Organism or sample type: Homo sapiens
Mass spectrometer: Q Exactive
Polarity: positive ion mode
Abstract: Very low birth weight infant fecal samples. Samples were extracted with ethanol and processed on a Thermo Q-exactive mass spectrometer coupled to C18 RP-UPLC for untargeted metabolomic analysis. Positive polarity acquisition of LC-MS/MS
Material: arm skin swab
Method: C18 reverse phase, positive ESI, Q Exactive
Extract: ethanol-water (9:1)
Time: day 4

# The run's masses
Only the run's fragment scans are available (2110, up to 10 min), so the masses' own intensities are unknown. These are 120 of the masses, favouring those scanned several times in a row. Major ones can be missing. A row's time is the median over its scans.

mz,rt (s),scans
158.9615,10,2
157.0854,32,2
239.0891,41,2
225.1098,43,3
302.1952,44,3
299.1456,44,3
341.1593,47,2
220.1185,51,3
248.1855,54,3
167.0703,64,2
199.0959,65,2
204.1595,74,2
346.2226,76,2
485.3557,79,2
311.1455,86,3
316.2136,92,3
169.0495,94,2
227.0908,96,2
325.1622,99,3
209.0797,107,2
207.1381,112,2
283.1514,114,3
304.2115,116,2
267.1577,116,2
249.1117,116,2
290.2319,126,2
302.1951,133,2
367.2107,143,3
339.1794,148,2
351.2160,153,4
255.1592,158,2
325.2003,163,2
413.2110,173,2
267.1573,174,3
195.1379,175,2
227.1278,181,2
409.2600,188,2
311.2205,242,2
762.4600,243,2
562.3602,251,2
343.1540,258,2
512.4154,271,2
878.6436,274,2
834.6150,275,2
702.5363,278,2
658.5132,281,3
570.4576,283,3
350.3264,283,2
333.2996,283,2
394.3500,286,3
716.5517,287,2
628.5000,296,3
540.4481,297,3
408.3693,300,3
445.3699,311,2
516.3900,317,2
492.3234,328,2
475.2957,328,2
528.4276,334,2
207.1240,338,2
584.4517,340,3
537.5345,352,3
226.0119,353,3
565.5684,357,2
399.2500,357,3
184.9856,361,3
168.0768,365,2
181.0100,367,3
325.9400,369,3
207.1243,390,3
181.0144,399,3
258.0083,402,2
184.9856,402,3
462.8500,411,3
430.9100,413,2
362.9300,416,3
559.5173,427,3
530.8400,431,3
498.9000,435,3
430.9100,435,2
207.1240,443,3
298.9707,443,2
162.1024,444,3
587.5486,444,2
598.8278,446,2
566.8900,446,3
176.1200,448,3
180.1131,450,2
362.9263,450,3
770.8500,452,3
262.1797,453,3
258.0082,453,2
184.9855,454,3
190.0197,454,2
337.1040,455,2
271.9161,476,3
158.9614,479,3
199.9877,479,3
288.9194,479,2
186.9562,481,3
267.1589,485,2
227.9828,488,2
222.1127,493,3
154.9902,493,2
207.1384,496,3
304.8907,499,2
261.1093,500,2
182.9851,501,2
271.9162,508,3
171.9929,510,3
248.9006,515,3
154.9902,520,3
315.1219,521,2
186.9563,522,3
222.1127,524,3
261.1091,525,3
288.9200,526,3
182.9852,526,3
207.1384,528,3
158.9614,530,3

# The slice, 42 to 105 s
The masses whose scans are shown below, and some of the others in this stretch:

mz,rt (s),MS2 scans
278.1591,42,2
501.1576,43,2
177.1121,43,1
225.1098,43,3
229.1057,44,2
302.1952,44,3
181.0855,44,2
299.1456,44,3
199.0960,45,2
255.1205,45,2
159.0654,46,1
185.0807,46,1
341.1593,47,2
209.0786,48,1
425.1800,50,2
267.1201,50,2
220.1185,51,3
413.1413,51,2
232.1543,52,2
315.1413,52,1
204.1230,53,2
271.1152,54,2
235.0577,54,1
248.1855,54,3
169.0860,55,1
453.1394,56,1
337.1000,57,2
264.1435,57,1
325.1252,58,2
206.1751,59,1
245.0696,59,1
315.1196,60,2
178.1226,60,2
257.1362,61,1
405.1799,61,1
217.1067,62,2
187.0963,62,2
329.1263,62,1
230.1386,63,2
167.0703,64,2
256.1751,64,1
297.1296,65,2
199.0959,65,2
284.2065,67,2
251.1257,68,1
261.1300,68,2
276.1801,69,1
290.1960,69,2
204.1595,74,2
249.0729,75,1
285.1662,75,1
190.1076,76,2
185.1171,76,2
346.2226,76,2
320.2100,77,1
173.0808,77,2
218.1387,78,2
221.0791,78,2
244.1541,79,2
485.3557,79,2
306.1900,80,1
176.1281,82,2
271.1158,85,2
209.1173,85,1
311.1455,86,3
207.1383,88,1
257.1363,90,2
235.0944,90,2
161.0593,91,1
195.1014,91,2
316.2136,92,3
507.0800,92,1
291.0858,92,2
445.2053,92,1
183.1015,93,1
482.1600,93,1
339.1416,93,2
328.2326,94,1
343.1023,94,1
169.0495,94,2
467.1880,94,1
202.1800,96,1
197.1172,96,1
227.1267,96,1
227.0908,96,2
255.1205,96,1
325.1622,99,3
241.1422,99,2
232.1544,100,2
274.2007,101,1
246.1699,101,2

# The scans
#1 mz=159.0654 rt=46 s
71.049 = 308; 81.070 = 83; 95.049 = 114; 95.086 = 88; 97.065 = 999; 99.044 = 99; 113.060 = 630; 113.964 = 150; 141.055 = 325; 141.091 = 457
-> Likely formula C7H10O4 ([M+H]+, ion C7H11O4+).
Peak assignments:
- 71.049 C4H7O+ loss of C3H4O3
- 81.070 C6H9+ loss of CH2O4
- 95.049 C6H7O+ loss of CH2O2 + H2O
- 97.065 C6H9O+ loss of CH2O3
- 99.044 C5H7O2+ loss of C2H4O2
- 113.060 C6H9O2+ loss of CH2O2
- 141.055 C7H9O3+ loss of H2O

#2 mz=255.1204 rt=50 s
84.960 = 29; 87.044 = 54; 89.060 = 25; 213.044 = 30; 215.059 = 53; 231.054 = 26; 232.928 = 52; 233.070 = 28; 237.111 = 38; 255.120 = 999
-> Likely formula C11H20O5 ([M+Na]+, ion C11H20NaO5+).

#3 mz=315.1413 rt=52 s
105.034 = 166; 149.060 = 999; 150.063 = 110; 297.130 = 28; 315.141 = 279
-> Unassigned.

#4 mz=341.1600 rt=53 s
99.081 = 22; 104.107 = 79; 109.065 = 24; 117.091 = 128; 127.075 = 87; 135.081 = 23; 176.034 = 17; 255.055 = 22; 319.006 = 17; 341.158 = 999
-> Formula candidates: C18H21N4O3+, score 0.40. Small ions: 117.091 C6H13O2+, 104.107 C5H14NO+, 99.081 C6H11O+.

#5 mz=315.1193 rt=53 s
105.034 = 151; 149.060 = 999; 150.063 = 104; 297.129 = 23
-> Formula candidates: C13H19N2O7+, score 0.13.

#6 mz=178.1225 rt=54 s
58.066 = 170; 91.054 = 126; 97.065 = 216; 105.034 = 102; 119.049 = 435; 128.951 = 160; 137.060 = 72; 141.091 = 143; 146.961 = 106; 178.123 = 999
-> [M]+ of C11H16NO; best candidate, uncertain: trimethyl(phenacyl)azanium, C[N+](C)(C)CC(=O)c1ccccc1.
Peak assignments:
- 58.066 C3H8N+
- 91.054 C7H7+ loss of C4H9NO
- 97.065 C6H9O+ loss of C5H7N
- 105.034 C7H5O+ loss of C4H11N
- 119.049 C8H7O+ loss of C3H9N
- 178.123 C11H16NO+ precursor
Ranked candidates for C11H16NO [M]+:
- trimethyl(phenacyl)azanium, C[N+](C)(C)CC(=O)c1ccccc1 0.64
- not listed 0.36

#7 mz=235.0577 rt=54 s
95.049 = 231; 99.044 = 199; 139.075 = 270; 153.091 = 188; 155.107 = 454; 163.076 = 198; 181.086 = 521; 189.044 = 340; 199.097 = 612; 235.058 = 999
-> Tentative composition C10H12NaO5+. This ion alone may not settle the call.

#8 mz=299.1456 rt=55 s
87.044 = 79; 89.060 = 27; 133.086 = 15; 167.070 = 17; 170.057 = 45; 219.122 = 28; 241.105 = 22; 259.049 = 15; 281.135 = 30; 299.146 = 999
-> Neutral losses: H2O to 281.135. Small ions: 89.060 C4H9O2+, 87.044 C4H7O2+.

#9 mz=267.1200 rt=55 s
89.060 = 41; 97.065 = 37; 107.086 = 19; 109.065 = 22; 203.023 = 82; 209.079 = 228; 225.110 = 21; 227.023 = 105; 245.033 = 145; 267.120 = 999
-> Likely formula C12H20O5 ([M+Na]+, ion C12H20NaO5+).

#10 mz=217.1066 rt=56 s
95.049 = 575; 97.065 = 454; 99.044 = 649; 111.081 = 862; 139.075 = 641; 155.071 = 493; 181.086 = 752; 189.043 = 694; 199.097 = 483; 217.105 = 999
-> Neutral losses: H2O to 199.097, 2 H2O to 181.086. Small ions: 155.071 C8H11O3+.

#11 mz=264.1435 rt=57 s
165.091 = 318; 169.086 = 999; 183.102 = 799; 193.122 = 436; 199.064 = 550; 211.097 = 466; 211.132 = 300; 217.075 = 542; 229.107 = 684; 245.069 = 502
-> Tentative composition C11H22NO6+.
Peak assignments:
- 165.091 C10H13O2+
- 169.086 C9H13O3+
- 183.102 C10H15O3+
- 211.097 C11H15O4+ loss of 2 H2O + NH3
- 229.107 C11H17O5+ loss of H2O + NH3

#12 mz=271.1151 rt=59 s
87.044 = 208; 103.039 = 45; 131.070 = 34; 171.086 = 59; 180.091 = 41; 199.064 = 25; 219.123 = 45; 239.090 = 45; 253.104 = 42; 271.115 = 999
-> Tentative composition C11H20NaO6+.
Peak assignments:
- 87.044 C4H7O2+
- 103.039 C4H7O3+
- 131.070 C6H11O3+
- 219.123 C10H19O5+ loss of CHNaO
- 239.090 C10H16NaO5+ loss of CH4O
- 253.104 C11H18NaO5+ loss of H2O
- 271.115 C11H20NaO6+ precursor

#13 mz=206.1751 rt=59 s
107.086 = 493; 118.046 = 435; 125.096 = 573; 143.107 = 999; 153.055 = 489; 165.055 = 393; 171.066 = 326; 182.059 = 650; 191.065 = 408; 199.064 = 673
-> Likely formula C10H20O3 ([M+NH4]+, ion C10H24NO3+). Some main peaks are unassigned, so the spectrum may be mixed.

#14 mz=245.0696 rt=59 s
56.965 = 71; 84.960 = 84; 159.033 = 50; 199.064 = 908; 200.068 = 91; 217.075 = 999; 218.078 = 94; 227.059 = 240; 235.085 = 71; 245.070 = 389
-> Likely metal adduct ion.

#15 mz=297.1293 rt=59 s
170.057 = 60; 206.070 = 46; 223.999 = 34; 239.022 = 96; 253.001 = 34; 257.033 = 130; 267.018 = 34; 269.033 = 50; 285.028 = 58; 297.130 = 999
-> No annotation.

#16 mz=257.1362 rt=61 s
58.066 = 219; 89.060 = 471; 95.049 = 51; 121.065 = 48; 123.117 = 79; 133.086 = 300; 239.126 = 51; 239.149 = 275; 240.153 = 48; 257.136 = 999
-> Neutral losses: H2O to 239.126. Small ions: 89.060 C4H9O2+, 58.066 C3H8N+.

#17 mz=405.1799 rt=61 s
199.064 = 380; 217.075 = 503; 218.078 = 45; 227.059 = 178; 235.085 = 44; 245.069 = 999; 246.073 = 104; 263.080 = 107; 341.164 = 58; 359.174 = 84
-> Formula candidates: C16H29N4O6S+, score 0.20.

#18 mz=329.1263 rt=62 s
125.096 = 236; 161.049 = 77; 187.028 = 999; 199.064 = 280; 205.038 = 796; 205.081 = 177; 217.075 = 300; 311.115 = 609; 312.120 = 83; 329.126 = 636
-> Formula candidates: C15H22ClN2O4+, score 0.08. Neutral losses: H2O to 311.115.

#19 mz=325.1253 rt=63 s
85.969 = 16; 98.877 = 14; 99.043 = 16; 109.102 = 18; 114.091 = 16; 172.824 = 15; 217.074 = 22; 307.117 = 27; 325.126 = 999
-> Tentative composition C14H22NaO7+. A better scan would help confirm this.

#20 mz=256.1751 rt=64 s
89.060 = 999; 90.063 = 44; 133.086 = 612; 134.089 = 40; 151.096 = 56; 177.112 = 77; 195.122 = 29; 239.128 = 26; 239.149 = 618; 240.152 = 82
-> [M+NH4]+ of C10H22O6, probably pentaethylene glycol, OCCOCCOCCOCCOCCO. Likely class: Organooxygen compounds.
Peak assignments:
- 89.060 C4H9O2+ (piece *CCOCCO)
- 133.086 C6H13O3+ (piece *CCOCCOCCO)
- 151.096 C6H15O4+ (piece *OCCOCCOCCO)
- 177.112 C8H17O4+ (piece *CCOCCOCCOCCO)
- 239.149 C10H23O6+ loss of NH3
Ranked candidates for C10H22O6 [M+NH4]+:
- pentaethylene glycol, OCCOCCOCCOCCOCCO 0.90
- not listed 0.10

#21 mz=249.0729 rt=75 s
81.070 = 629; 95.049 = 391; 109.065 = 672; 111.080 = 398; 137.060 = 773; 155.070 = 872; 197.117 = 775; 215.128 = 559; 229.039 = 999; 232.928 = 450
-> Tentative composition C11H14NaO5+.
Peak assignments:
- 81.070 C6H9+
- 95.049 C6H7O+
- 109.065 C7H9O+
- 111.080 C7H11O+
- 137.060 C8H9O2+
- 155.070 C8H11O3+ loss of C3H3NaO2

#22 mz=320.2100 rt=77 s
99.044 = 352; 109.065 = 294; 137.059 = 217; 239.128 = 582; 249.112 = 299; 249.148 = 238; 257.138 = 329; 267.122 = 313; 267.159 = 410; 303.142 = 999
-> Not annotated.

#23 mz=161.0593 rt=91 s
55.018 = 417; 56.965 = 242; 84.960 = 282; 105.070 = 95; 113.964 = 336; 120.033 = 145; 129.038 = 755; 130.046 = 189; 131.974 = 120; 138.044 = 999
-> Tentative composition C10H9O2+. This spectrum alone may not be enough to confirm it. Some main peaks are unassigned, so the spectrum may be mixed.

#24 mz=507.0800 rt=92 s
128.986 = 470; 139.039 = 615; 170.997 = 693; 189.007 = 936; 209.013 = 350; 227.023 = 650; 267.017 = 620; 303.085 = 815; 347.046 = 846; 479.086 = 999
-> Likely metal adduct ion.

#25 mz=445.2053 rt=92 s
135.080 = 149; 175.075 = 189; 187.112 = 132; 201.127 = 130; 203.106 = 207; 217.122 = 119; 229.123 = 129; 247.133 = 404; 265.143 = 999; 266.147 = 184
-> Level 3: C21H32O10 | [M+H]+ | CC(C=CC1(O)C2(C)COC1(C)CC(OC1OC(CO)C(O)C(O)C1O)C2)=CC(=O)O or isomer.
Peak assignments:
- 175.075 C11H11O2+
- 187.112 C13H15O+
- 201.127 C14H17O+
- 217.122 C14H17O2+
- 229.123 C15H17O2+
- 247.133 C15H19O3+
- 265.143 C15H21O4+

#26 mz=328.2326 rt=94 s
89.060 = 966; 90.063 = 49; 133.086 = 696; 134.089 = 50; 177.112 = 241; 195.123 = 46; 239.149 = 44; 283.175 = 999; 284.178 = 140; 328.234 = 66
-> [M+NH4]+ of C14H30O7; best candidate, uncertain: CCOCCOCCOCCOCCOCCOCCO. Likely class: Organooxygen compounds.
Peak assignments:
- 89.060 C4H9O2+
- 133.086 C6H13O3+
- 177.112 C8H17O4+
- 195.123 C8H19O5+
- 239.149 C10H23O6+ loss of C4H11NO
- 283.175 C12H27O7+ loss of C2H7N
- 328.234 C14H34NO7+ precursor
Ranked candidates for C14H30O7 [M+NH4]+:
- CCOCCOCCOCCOCCOCCOCCO 0.62
- not listed 0.38

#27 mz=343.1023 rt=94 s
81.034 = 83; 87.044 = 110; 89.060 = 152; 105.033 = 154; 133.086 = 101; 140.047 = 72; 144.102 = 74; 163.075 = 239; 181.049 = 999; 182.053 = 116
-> [M+H-H2O]+ of C15H20O10; a weak lead is COc1cc(C(=O)OCC2OC(O)C(O)C(O)C2O)cc(OC)c1O or something close to it.
Peak assignments:
- 81.034 C5H5O+
- 87.044 C4H7O2+
- 89.060 C4H9O2+
- 105.033 C7H5O+
- 133.086 C6H13O3+
- 163.075 C10H11O2+
- 181.049 C9H9O4+

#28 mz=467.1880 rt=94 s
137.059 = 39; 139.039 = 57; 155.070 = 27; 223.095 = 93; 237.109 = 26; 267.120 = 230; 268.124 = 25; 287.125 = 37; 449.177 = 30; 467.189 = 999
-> Appears at about the same time as scan 25, and together they fit one molecule, C21H32O10, as [M+H]+ there and [M+Na]+ here. So this ion is probably C21H32NaO10+.
Peak assignments:
- 137.059 C8H9O2+
- 139.039 C7H7O3+
- 155.070 C8H11O3+
- 223.095 C10H16NaO4+
- 237.109 C11H18NaO4+
- 267.120 C12H20NaO5+
- 287.125 C15H20NaO4+
- 449.177 C21H30NaO9+ loss of H2O
- 467.189 C21H32NaO10+ precursor

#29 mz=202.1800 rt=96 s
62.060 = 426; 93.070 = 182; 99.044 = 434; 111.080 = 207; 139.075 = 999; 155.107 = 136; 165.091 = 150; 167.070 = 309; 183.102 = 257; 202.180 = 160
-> Tentative composition C11H24NO2+. Some main peaks are unassigned, so the spectrum may be mixed.

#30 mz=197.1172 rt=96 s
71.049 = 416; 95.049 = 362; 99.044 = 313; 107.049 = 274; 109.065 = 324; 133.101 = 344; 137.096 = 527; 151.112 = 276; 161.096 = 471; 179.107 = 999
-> Neutral losses: H2O to 179.107, 2 H2O to 161.096, C2H4O2 to 137.096, CH2O2 + H2O to 133.101. Small ions: 133.101 C10H13+, 71.049 C4H7O+.

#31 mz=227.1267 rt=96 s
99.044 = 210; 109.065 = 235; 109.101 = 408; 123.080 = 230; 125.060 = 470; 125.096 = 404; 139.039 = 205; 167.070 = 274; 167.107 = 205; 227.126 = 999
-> Formula candidates: C12H19O4+, score 0.89. Under C12H19O4+: peaks explained: 167.107 C10H15O2+, 167.070 C9H11O3+, 139.039 C7H7O3+, 125.060 C7H9O2+, 109.101 C8H13+, 109.065 C7H9O+, 99.044 C5H7O2+. Neutral losses: C2H4O2 to 167.107.

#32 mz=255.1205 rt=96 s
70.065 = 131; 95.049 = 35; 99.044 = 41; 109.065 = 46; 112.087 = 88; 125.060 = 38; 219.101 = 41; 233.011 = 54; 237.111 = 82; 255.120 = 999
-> Neutral losses: H2O to 237.111. Small ions: 70.065 C4H8N+.

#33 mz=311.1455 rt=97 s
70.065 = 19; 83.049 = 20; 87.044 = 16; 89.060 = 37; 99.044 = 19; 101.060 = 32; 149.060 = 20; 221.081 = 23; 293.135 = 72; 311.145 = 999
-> Formula candidates: C11H23N2O8+, score 0.48. Neutral losses: H2O to 293.135. Small ions: 89.060 C4H9O2+, 87.044 C4H7O2+, 70.065 C4H8N+.

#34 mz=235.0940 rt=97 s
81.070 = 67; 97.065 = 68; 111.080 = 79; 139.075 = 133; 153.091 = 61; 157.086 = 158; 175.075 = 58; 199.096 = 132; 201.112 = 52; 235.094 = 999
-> Likely formula C11H16O4 ([M+Na]+, ion C11H16NaO4+).
Peak assignments:
- 81.070 C6H9+
- 97.065 C6H9O+
- 111.080 C7H11O+
- 139.075 C8H11O2+ loss of C3H5NaO2
- 153.091 C9H13O2+ loss of C2H3NaO2
- 157.086 C8H13O3+ loss of C3H3NaO
- 175.075 C11H11O2+
- 199.096 C10H15O4+ loss of CHNa
- 235.094 C11H16NaO4+ precursor

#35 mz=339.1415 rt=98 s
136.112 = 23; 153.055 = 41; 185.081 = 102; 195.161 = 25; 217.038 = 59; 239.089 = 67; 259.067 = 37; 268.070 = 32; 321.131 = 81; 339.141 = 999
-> Neutral losses: H2O to 321.131. Small ions: 136.112 C9H14N+.

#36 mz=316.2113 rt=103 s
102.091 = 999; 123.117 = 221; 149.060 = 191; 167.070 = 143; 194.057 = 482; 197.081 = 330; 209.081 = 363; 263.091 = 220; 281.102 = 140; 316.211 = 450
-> Likely formula C16H29NO5 ([M+H]+, ion C16H30NO5+). A better scan would help confirm this.
Peak assignments:
- 102.091 C5H12NO+
- 123.117 C9H15+
- 149.060 C9H9O2+
- 167.070 C9H11O3+
- 316.211 C16H30NO5+ precursor
Ranked candidates for C16H29NO5 [M+H]+:
- COC(=O)CCC(=O)OCCN1C(C)(C)CC(O)CC1(C)C 0.40
- C=C(CC(=O)OC)OOCCN1C(C)(C)CC(O)CC1(C)C 0.04
- not listed 0.56

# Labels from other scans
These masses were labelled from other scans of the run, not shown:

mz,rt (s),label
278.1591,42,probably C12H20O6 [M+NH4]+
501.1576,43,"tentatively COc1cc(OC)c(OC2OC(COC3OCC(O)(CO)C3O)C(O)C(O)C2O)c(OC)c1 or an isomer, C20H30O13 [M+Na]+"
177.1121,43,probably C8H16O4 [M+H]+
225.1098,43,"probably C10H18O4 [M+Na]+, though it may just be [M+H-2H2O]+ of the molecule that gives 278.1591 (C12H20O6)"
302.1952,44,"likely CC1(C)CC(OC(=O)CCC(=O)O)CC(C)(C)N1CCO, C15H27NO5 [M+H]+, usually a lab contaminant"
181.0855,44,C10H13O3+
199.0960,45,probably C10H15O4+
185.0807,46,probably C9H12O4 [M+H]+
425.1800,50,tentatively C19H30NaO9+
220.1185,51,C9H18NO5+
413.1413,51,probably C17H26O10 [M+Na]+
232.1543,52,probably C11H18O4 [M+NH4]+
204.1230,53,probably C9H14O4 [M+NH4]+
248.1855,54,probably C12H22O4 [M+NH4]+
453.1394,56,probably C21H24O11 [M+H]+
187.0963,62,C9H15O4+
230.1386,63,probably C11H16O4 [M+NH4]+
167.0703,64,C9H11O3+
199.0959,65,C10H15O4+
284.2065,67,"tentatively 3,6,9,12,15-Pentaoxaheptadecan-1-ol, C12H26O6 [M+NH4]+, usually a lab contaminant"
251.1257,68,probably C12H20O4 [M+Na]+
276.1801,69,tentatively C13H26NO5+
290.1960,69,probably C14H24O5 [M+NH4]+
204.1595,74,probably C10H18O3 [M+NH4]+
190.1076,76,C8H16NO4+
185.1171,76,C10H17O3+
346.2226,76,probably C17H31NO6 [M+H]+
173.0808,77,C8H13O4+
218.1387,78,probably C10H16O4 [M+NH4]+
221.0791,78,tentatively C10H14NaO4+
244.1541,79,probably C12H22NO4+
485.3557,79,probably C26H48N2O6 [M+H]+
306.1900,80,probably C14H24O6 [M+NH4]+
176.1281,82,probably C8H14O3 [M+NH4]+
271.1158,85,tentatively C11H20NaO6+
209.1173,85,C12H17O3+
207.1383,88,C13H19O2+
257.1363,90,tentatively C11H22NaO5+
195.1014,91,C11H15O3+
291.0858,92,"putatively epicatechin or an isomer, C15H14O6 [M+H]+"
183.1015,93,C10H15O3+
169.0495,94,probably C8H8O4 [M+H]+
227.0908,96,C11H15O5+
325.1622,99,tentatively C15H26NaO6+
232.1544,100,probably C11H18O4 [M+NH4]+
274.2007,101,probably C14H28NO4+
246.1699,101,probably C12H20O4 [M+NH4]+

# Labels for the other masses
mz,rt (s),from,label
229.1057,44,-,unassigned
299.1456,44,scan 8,unassigned
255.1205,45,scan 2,probably C11H20O5 [M+Na]+
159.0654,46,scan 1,probably C7H10O4 [M+H]+
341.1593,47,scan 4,unassigned
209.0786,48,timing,probably [M+Na]+ of the molecule that gives 204.1230 (C9H14O4)
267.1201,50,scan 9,probably C12H20O5 [M+Na]+
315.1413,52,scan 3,unassigned
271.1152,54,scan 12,tentatively C11H20NaO6+
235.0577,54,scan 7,tentatively C10H12NaO5+
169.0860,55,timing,probably [M+H-H2O]+ of the molecule that gives 204.1230 (C9H14O4)
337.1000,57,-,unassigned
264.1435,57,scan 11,tentatively C11H22NO6+
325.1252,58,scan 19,tentatively C14H22NaO7+
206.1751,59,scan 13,probably C10H20O3 [M+NH4]+ (the spectrum may be mixed)
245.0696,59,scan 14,probably a metal adduct ion
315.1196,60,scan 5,unassigned
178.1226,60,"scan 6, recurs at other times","tentatively trimethyl(phenacyl)azanium, C11H16NO [M]+ (perhaps background, or a peak's tail)"
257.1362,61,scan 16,unassigned
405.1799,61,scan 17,unassigned
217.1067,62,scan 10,unassigned
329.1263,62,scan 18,unassigned
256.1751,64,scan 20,"likely pentaethylene glycol, C10H22O6 [M+NH4]+, usually a lab contaminant"
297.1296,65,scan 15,unassigned
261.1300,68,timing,"probably [M+Na]+ of the molecule that gives 256.1751 (likely pentaethylene glycol), usually a lab contaminant"
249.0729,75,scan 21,tentatively C11H14NaO5+
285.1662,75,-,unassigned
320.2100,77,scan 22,unassigned
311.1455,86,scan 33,unassigned
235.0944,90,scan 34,probably C11H16O4 [M+Na]+
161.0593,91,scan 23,tentatively C10H9O2+ (the spectrum may be mixed)
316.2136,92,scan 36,probably C16H29NO5 [M+H]+
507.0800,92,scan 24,probably a metal adduct ion
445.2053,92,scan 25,"tentatively CC(C=CC1(O)C2(C)COC1(C)CC(OC1OC(CO)C(O)C(O)C1O)C2)=CC(=O)O or an isomer, C21H32O10 [M+H]+"
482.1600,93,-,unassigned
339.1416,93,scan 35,unassigned
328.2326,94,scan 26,"tentatively CCOCCOCCOCCOCCOCCOCCO, C14H30O7 [M+NH4]+, usually a lab contaminant"
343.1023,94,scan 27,"tentatively COc1cc(C(=O)OCC2OC(O)C(O)C(O)C2O)cc(OC)c1O or an isomer, C15H20O10 [M+H-H2O]+"
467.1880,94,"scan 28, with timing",probably [M+Na]+ of the molecule that gives 445.2053 (C21H32O10)
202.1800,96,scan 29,tentatively C11H24NO2+ (the spectrum may be mixed)
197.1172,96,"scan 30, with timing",probably [M+H-H2O]+ of the molecule that gives 232.1544 (C11H18O4)
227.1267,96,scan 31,unassigned
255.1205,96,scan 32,unassigned
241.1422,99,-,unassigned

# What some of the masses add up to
- At 53 s, 3 masses probably come from one molecule, C9H14O4: 204.1230 [M+NH4]+, 209.0786 [M+Na]+ and 169.0860 [M+H-H2O]+.
- At 64 s, 2 masses probably come from one molecule, likely pentaethylene glycol (C10H22O6), usually a lab contaminant: 256.1751 [M+NH4]+ and 261.1300 [M+Na]+.
- At 92 s, 2 masses probably come from one molecule, tentatively CC(C=CC1(O)C2(C)COC1(C)CC(OC1OC(CO)C(O)C(O)C1O)C2)=CC(=O)O or an isomer (C21H32O10): 445.2053 [M+H]+ and 467.1880 [M+Na]+.
- At 100 s, 2 masses probably come from one molecule, C11H18O4: 232.1544 [M+NH4]+ and 197.1172 [M+H-H2O]+.